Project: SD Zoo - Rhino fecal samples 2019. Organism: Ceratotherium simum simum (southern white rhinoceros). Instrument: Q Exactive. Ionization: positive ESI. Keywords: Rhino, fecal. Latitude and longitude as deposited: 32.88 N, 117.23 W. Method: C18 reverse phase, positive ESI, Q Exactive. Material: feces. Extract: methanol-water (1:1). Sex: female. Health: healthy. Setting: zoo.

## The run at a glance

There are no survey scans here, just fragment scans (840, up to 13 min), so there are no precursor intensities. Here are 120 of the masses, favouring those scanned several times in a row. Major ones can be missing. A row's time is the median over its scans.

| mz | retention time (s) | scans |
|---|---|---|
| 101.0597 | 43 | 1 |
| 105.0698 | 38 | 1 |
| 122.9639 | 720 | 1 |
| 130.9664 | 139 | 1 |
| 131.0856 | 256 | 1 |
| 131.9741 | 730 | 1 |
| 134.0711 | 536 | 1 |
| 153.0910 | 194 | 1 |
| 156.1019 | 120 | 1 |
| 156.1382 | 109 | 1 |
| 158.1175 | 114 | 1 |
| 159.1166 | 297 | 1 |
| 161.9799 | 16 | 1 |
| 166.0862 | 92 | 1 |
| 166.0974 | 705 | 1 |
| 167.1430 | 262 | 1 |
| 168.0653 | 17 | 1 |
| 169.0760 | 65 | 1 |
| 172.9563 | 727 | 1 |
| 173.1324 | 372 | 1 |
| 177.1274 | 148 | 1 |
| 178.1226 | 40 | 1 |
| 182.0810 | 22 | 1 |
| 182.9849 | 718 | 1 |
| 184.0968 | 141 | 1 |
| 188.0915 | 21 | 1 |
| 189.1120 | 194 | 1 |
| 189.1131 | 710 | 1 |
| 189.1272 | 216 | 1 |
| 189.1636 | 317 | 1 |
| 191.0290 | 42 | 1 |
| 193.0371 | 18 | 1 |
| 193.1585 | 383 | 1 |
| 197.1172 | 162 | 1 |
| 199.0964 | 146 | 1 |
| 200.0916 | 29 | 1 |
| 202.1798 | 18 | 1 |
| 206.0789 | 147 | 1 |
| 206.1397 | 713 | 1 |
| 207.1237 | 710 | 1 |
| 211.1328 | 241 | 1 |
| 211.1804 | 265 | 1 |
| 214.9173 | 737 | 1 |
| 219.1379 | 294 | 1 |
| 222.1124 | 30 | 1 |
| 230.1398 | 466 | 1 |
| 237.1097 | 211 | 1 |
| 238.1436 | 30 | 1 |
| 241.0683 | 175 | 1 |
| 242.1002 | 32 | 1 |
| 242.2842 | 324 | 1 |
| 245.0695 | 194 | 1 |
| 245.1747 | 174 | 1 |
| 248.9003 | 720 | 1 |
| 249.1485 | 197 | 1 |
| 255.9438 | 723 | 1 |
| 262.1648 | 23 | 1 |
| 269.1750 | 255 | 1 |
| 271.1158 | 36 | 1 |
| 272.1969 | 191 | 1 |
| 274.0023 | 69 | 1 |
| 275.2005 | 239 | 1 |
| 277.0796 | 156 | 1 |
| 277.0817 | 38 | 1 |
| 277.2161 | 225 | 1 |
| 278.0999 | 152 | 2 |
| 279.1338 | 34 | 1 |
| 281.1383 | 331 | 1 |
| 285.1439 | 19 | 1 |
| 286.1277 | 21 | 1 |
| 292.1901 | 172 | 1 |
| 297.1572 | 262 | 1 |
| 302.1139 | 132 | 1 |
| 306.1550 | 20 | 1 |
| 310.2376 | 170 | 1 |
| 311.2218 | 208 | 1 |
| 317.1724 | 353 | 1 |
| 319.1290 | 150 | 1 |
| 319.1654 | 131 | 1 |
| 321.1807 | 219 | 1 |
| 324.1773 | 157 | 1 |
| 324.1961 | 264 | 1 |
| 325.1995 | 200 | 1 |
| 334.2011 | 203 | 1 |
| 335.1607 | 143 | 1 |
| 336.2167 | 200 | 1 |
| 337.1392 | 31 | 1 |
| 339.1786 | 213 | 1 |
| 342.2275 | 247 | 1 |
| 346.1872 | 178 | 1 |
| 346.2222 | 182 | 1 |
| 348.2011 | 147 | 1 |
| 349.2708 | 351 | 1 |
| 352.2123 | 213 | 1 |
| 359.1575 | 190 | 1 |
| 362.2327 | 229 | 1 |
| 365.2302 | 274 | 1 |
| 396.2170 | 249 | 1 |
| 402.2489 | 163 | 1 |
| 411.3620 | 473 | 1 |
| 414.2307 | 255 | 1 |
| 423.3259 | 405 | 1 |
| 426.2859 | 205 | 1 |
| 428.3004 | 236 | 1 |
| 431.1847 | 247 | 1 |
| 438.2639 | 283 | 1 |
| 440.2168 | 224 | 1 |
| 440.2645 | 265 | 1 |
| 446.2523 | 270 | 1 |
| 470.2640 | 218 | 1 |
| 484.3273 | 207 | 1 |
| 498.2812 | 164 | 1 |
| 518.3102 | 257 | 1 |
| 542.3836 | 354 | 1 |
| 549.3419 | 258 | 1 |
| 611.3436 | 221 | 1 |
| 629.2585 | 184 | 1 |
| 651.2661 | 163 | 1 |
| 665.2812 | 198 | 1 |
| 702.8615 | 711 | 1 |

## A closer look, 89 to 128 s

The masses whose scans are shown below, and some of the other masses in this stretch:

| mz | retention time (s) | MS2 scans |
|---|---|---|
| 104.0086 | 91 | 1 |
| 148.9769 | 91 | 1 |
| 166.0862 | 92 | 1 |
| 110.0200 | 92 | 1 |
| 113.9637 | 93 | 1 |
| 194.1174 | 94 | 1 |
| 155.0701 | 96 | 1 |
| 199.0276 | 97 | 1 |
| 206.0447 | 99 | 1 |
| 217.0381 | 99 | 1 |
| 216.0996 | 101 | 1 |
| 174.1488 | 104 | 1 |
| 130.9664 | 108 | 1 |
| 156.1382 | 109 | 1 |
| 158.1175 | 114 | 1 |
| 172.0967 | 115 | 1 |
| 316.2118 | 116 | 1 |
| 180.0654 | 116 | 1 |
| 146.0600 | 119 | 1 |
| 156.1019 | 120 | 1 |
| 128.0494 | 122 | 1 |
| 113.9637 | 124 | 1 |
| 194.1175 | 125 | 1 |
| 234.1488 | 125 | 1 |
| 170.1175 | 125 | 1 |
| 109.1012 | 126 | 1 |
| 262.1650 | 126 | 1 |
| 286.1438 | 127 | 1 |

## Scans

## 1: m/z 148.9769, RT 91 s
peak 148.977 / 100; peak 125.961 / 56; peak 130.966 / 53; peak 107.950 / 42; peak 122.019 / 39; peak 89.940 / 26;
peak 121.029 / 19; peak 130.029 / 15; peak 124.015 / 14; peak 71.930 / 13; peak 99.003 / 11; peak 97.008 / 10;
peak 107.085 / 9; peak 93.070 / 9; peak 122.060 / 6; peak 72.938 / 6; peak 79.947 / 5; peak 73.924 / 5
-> Reads as inorganic or metal-containing ion.

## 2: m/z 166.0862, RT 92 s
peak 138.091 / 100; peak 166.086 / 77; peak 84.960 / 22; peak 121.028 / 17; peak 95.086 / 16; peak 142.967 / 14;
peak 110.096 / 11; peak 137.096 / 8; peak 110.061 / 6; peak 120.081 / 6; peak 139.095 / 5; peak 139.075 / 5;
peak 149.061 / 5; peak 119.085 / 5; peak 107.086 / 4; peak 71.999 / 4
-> The ion is C9H12NO2+.
Fragment ions: m/z 95.086 C7H11+ | m/z 107.086 C8H11+ | m/z 110.061 C6H8NO+ | m/z 110.096 C7H12N+ | m/z 120.081 C8H10N+ | m/z 121.028 C7H5O2+ | m/z 138.091 C8H12NO+ | m/z 139.075 C8H11O2+ | m/z 149.061 C9H9O2+ | m/z 166.086 precursor

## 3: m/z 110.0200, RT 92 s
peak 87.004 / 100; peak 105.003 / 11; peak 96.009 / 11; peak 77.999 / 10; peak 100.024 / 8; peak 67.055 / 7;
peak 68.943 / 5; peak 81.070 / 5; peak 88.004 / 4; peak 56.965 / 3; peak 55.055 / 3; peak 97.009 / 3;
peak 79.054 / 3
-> Reads as inorganic or metal-containing ion. A better scan would help confirm this.

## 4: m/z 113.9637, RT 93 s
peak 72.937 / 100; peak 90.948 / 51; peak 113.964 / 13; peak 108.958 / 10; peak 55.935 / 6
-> Likely iron adduct ion: FeC2H4NO+.

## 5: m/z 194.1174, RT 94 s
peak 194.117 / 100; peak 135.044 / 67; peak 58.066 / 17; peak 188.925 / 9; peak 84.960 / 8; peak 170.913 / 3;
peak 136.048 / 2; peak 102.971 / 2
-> The ion is C11H16NO2+.
Fragment ions: m/z 58.066 C3H8N+ | m/z 135.044 C8H7O2+ | m/z 194.117 precursor
Candidates for C11H16NO2 [M]+, with the chance of each: 0.32 (4-carboxyphenyl)methyl-trimethylazanium, C[N+](C)(C)Cc1ccc(C(=O)O)cc1 | 0.05 (3-carboxyphenyl)methyl-trimethylazanium, C[N+](C)(C)Cc1cccc(C(=O)O)c1 | 0.63 none of these

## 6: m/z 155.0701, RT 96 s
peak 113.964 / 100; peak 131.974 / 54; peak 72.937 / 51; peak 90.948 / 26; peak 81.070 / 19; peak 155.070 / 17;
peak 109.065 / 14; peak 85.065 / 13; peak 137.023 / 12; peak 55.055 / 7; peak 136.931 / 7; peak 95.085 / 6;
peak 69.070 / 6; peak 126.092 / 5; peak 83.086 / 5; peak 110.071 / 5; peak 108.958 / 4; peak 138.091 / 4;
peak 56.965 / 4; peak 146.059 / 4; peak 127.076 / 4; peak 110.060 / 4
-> The ion is C8H11O3+. Much of the strong signal is not assigned to this ion.

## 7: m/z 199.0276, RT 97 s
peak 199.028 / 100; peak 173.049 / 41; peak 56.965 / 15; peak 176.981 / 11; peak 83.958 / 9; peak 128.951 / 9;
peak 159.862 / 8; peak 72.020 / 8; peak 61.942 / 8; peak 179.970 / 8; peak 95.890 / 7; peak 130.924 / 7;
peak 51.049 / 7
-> Reads as inorganic or metal-containing ion.

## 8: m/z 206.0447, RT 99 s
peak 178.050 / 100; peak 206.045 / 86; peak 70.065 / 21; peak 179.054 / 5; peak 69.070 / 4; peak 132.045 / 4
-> Tentatively xanthurenic acid, O=C(O)c1cc(O)c2cccc(O)c2n1 or a related isomer (C10H7NO4, [M+H]+). Likely class: Quinolines and derivatives.
Fragment ions: m/z 178.050 C9H8NO3+ | m/z 206.045 precursor
Candidates for C10H7NO4 [M+H]+, with the chance of each: 0.35 xanthurenic acid, O=C(O)c1cc(O)c2cccc(O)c2n1 | 0.65 none of these

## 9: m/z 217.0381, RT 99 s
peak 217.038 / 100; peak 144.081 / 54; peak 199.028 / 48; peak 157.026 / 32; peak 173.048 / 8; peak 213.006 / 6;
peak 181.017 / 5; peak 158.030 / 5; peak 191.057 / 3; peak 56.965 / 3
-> Losses from the precursor: H2O to 199.028, CO2 to 173.048.

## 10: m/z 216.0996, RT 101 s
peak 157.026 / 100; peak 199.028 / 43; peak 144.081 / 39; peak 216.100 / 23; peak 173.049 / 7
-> Ion formula probably C11H15NNaO2+.
Fragment ions: m/z 144.081 C10H10N+ | m/z 157.026 C8H6NaO2+ | m/z 216.100 precursor
Candidates for C11H15NO2 [M+Na]+, with the chance of each: 0.10 2-phenyl-2-(trimethylazaniumyl)acetate, C[N+](C)(C)C(C(=O)[O-])c1ccccc1 | 0.90 none of these

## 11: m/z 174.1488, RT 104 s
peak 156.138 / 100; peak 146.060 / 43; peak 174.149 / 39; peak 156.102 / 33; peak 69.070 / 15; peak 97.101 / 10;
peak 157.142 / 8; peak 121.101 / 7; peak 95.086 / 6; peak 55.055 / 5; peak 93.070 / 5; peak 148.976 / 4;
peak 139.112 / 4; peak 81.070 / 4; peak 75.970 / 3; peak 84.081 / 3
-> Tentatively 9-aminononanoic acid, NCCCCCCCCC(=O)O (C9H19NO2, [M+H]+).
Fragment ions: m/z 55.055 C4H7+ | m/z 69.070 C5H9+ | m/z 93.070 C7H9+ | m/z 95.086 C7H11+ | m/z 97.101 C7H13+ | m/z 121.101 C9H13+ | m/z 156.138 C9H18NO+ | m/z 174.149 precursor
Candidates for C9H19NO2 [M+H]+, with the chance of each: 0.64 9-aminononanoic acid, NCCCCCCCCC(=O)O | 0.36 none of these

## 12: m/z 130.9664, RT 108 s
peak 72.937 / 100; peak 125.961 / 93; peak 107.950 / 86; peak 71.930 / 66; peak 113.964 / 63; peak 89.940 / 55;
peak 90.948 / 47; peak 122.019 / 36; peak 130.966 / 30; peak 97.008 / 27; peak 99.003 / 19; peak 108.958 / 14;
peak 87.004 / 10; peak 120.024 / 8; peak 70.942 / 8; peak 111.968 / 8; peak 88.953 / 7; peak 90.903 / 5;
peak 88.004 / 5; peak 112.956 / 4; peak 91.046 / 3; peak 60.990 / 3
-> Likely iron adduct ion: FeC2H5NO2+.

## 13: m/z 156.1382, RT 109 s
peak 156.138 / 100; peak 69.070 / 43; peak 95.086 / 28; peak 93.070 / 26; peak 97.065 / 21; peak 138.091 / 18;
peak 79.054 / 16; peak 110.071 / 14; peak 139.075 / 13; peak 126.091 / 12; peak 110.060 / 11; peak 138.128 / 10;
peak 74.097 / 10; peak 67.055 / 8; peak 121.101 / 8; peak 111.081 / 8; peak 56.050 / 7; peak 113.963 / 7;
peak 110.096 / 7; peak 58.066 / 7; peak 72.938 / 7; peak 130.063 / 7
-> The ion is C9H18NO+.
Fragment ions: m/z 56.050 C3H6N+ | m/z 58.066 C3H8N+ | m/z 67.055 C5H7+ | m/z 69.070 C5H9+ | m/z 74.097 C4H12N+ | m/z 79.054 C6H7+ | m/z 93.070 C7H9+ | m/z 95.086 C7H11+ | m/z 97.065 C6H9O+ | m/z 110.096 C7H12N+ | m/z 111.081 C7H11O+ | m/z 121.101 C9H13+ | m/z 126.091 C7H12NO+ | m/z 138.128 C9H16N+ | m/z 156.138 precursor

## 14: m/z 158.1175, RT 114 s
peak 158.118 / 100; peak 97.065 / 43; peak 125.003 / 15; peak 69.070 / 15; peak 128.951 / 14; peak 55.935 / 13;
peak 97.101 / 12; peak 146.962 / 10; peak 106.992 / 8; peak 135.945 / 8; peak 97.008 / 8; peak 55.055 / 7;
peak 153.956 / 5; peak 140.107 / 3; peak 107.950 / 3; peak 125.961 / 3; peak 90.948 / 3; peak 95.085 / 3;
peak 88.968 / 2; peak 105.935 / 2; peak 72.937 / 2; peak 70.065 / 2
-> The ion is C8H16NO2+.

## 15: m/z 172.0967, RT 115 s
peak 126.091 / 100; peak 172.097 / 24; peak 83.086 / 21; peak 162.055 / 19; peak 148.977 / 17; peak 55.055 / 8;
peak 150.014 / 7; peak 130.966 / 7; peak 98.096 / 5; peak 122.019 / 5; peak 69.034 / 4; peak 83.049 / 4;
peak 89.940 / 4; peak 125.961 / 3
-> Likely formula C8H13NO3 ([M+H]+, ion C8H14NO3+).
Fragment ions: m/z 55.055 C4H7+ | m/z 69.034 C4H5O+ | m/z 83.049 C5H7O+ | m/z 83.086 C6H11+ | m/z 98.096 C6H12N+ | m/z 126.091 C7H12NO+ | m/z 172.097 precursor

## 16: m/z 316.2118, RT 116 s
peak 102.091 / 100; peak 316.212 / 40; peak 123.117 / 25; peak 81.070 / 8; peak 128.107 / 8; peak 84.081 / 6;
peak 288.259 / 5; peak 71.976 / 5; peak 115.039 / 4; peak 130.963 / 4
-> Likely formula C16H29NO5 ([M+H]+, ion C16H30NO5+). Likely class: Fatty Acyls.
Fragment ions: m/z 81.070 C6H9+ | m/z 84.081 C5H10N+ | m/z 102.091 C5H12NO+ | m/z 115.039 C5H7O3+ | m/z 123.117 C9H15+ | m/z 128.107 C7H14NO+ | m/z 316.212 precursor
Candidates for C16H29NO5 [M+H]+, with the chance of each: 0.11 COC(=O)CCC(=O)OCCN1C(C)(C)CC(O)CC1(C)C | 0.03 CC1(C)CC(OC(=O)CCCC(=O)O)CC(C)(C)N1CCO (in silico) | 0.03 COC(=O)CCC(=O)OC1CC(C)(C)N(CCO)C(C)(C)C1 (in silico) | 0.83 none of these

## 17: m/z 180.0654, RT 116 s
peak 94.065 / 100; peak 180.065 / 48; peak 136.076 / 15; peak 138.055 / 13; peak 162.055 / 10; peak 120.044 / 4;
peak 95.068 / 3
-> Neutral formula C9H9NO3 ([M+H]+); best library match 4-Acetamidobenzoic acid, SMILES CC(=O)Nc1ccc(C(=O)O)cc1. Belongs to Benzenoids > Benzene and substituted derivatives.
Fragment ions: m/z 94.065 C6H8N+ | m/z 120.044 C7H6NO+ | m/z 136.076 C8H10NO+ | m/z 138.055 C7H8NO2+ | m/z 162.055 C9H8NO2+ | m/z 180.065 precursor

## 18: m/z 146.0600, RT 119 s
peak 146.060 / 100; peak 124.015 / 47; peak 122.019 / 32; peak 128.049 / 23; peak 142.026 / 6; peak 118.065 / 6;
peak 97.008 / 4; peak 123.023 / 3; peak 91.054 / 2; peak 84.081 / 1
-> The ion is C9H8NO+.

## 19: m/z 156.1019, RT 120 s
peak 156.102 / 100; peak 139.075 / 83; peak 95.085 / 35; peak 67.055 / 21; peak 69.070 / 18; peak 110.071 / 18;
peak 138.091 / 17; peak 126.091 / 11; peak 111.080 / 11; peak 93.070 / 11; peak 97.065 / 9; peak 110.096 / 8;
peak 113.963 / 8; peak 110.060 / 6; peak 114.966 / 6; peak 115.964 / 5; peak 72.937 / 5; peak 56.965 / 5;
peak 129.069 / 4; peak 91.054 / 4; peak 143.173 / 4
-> The ion is C8H14NO2+.
Fragment ions: m/z 67.055 C5H7+ | m/z 69.070 C5H9+ | m/z 91.054 C7H7+ | m/z 93.070 C7H9+ | m/z 95.085 C7H11+ | m/z 97.065 C6H9O+ | m/z 110.060 C6H8NO+ | m/z 110.096 C7H12N+ | m/z 111.080 C7H11O+ | m/z 126.091 C7H12NO+ | m/z 138.091 C8H12NO+ | m/z 139.075 C8H11O2+ | m/z 156.102 precursor

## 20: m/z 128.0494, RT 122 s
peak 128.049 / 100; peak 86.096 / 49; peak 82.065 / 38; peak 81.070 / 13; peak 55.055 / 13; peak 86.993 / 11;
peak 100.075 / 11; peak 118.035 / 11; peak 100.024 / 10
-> Ion formula probably C9H6N+. This ion alone may not settle the call.

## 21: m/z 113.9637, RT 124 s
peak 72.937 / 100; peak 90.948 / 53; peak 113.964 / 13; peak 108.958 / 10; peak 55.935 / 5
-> Likely iron adduct ion: FeC2H4NO+.

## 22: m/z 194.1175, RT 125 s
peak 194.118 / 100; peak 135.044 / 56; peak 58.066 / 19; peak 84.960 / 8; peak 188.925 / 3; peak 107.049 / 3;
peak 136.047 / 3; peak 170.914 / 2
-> The ion is C11H16NO2+.
Fragment ions: m/z 58.066 C3H8N+ | m/z 107.049 C7H7O+ | m/z 135.044 C8H7O2+ | m/z 194.118 precursor
Candidates for C11H16NO2 [M]+, with the chance of each: 0.32 (4-carboxyphenyl)methyl-trimethylazanium, C[N+](C)(C)Cc1ccc(C(=O)O)cc1 | 0.05 (3-carboxyphenyl)methyl-trimethylazanium, C[N+](C)(C)Cc1cccc(C(=O)O)c1 | 0.63 none of these

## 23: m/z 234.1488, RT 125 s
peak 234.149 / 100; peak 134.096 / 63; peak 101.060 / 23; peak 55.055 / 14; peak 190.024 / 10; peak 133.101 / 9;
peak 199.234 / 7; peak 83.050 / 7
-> The ion is C14H20NO2+.
Fragment ions: m/z 55.055 C4H7+ | m/z 83.050 C5H7O+ | m/z 101.060 C5H9O2+ | m/z 133.101 C10H13+ | m/z 134.096 C9H12N+ | m/z 234.149 precursor
Candidates, with the chance of each: 0.08 O=C(O)CCCC[n+]1ccc2c(c1)CCCC2 as [M]+ (in silico) | 0.03 4-(3,4-dihydro-1H-isoquinolin-2-yl)pentanoic acid, CC(CCC(=O)O)N1CCc2ccccc2C1 as [M+H]+ | 0.03 O=C(O)CCCC[n+]1cccc2c1CCCC2 as [M]+ (in silico) | 0.86 none of these

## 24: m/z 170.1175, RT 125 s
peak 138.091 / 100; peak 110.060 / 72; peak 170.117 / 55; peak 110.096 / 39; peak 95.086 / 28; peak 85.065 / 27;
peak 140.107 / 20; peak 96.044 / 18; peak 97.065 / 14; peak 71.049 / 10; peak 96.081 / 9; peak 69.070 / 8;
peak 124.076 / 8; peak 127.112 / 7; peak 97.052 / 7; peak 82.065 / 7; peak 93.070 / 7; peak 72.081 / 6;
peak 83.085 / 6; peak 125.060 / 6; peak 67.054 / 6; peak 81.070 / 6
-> The ion is C9H16NO2+.
Fragment ions: m/z 67.054 C5H7+ | m/z 69.070 C5H9+ | m/z 71.049 C4H7O+ | m/z 72.081 C4H10N+ | m/z 81.070 C6H9+ | m/z 82.065 C5H8N+ | m/z 83.085 C6H11+ | m/z 85.065 C5H9O+ | m/z 93.070 C7H9+ | m/z 95.086 C7H11+ | m/z 96.044 C5H6NO+ | m/z 96.081 C6H10N+ | m/z 97.065 C6H9O+ | m/z 110.060 C6H8NO+ | m/z 110.096 C7H12N+ | m/z 124.076 C7H10NO+ | m/z 125.060 C7H9O2+ | m/z 127.112 C8H15O+ | m/z 138.091 C8H12NO+ | m/z 140.107 C8H14NO+ | m/z 170.117 precursor

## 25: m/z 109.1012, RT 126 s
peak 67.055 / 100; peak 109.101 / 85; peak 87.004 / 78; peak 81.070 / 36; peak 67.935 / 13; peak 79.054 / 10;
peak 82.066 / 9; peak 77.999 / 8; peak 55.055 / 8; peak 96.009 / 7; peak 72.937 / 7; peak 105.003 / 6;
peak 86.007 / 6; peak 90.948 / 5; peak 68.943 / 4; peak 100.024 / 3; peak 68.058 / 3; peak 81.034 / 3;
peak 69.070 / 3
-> The ion is C8H13+.
Fragment ions: m/z 55.055 C4H7+ | m/z 67.055 C5H7+ | m/z 79.054 C6H7+ | m/z 81.070 C6H9+ | m/z 109.101 precursor

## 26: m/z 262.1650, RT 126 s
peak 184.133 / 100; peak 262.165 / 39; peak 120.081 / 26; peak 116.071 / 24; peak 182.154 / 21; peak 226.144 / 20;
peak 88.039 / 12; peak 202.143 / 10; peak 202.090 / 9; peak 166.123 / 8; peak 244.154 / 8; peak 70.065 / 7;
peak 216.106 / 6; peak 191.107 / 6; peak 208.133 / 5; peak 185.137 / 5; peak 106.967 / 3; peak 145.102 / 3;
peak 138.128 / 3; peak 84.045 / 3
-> Likely formula C12H23NO5 ([M+H]+, ion C12H24NO5+).
Fragment ions: m/z 70.065 C4H8N+ | m/z 88.039 C3H6NO2+ | m/z 116.071 C5H10NO2+ | m/z 120.081 C8H10N+ | m/z 166.123 C10H16NO+ | m/z 182.154 C11H20NO+ | m/z 184.133 C10H18NO2+ | m/z 191.107 C12H15O2+ | m/z 202.143 C10H20NO3+ | m/z 208.133 C12H18NO2+ | m/z 226.144 C12H20NO3+ | m/z 244.154 C12H22NO4+ | m/z 262.165 precursor

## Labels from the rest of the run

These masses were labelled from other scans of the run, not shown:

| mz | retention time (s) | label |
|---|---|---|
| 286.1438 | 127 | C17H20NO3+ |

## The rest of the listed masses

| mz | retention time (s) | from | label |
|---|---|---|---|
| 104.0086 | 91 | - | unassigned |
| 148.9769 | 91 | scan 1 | probably an inorganic or metal-containing ion |
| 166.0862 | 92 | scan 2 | C9H12NO2+ |
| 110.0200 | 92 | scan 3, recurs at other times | probably an inorganic or metal-containing ion (perhaps background, or a peak's tail) |
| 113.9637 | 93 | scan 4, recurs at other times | probably an iron adduct ion (perhaps background, or a peak's tail) |
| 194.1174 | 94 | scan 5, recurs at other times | C11H16NO2+ (perhaps background, or a peak's tail) |
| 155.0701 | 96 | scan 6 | probably C8H11O3+ (the spectrum may be mixed) |
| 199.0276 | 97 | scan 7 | probably an inorganic or metal-containing ion |
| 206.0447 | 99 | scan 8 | tentatively xanthurenic acid or an isomer, C10H7NO4 [M+H]+ |
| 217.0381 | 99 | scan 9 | unassigned |
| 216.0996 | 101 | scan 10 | tentatively C11H15NNaO2+ |
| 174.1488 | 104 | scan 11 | tentatively 9-aminononanoic acid, C9H19NO2 [M+H]+ |
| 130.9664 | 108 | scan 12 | probably an iron adduct ion |
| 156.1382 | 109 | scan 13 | C9H18NO+ |
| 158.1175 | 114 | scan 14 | probably C8H16NO2+ |
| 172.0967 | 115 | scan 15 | probably C8H13NO3 [M+H]+ |
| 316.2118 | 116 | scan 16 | probably C16H29NO5 [M+H]+ |
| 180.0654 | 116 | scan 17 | putatively 4-Acetamidobenzoic acid, C9H9NO3 [M+H]+ |
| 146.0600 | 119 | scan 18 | probably C9H8NO+ |
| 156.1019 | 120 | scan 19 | C8H14NO2+ |
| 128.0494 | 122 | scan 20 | tentatively C9H6N+ |
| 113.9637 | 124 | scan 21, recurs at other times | probably an iron adduct ion (perhaps background, or a peak's tail) |
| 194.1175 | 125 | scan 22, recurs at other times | C11H16NO2+ (perhaps background, or a peak's tail) |
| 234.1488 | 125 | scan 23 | C14H20NO2+ |
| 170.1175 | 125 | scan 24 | C9H16NO2+ |
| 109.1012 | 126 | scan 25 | C8H13+ |
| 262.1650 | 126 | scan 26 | probably C12H23NO5 [M+H]+ |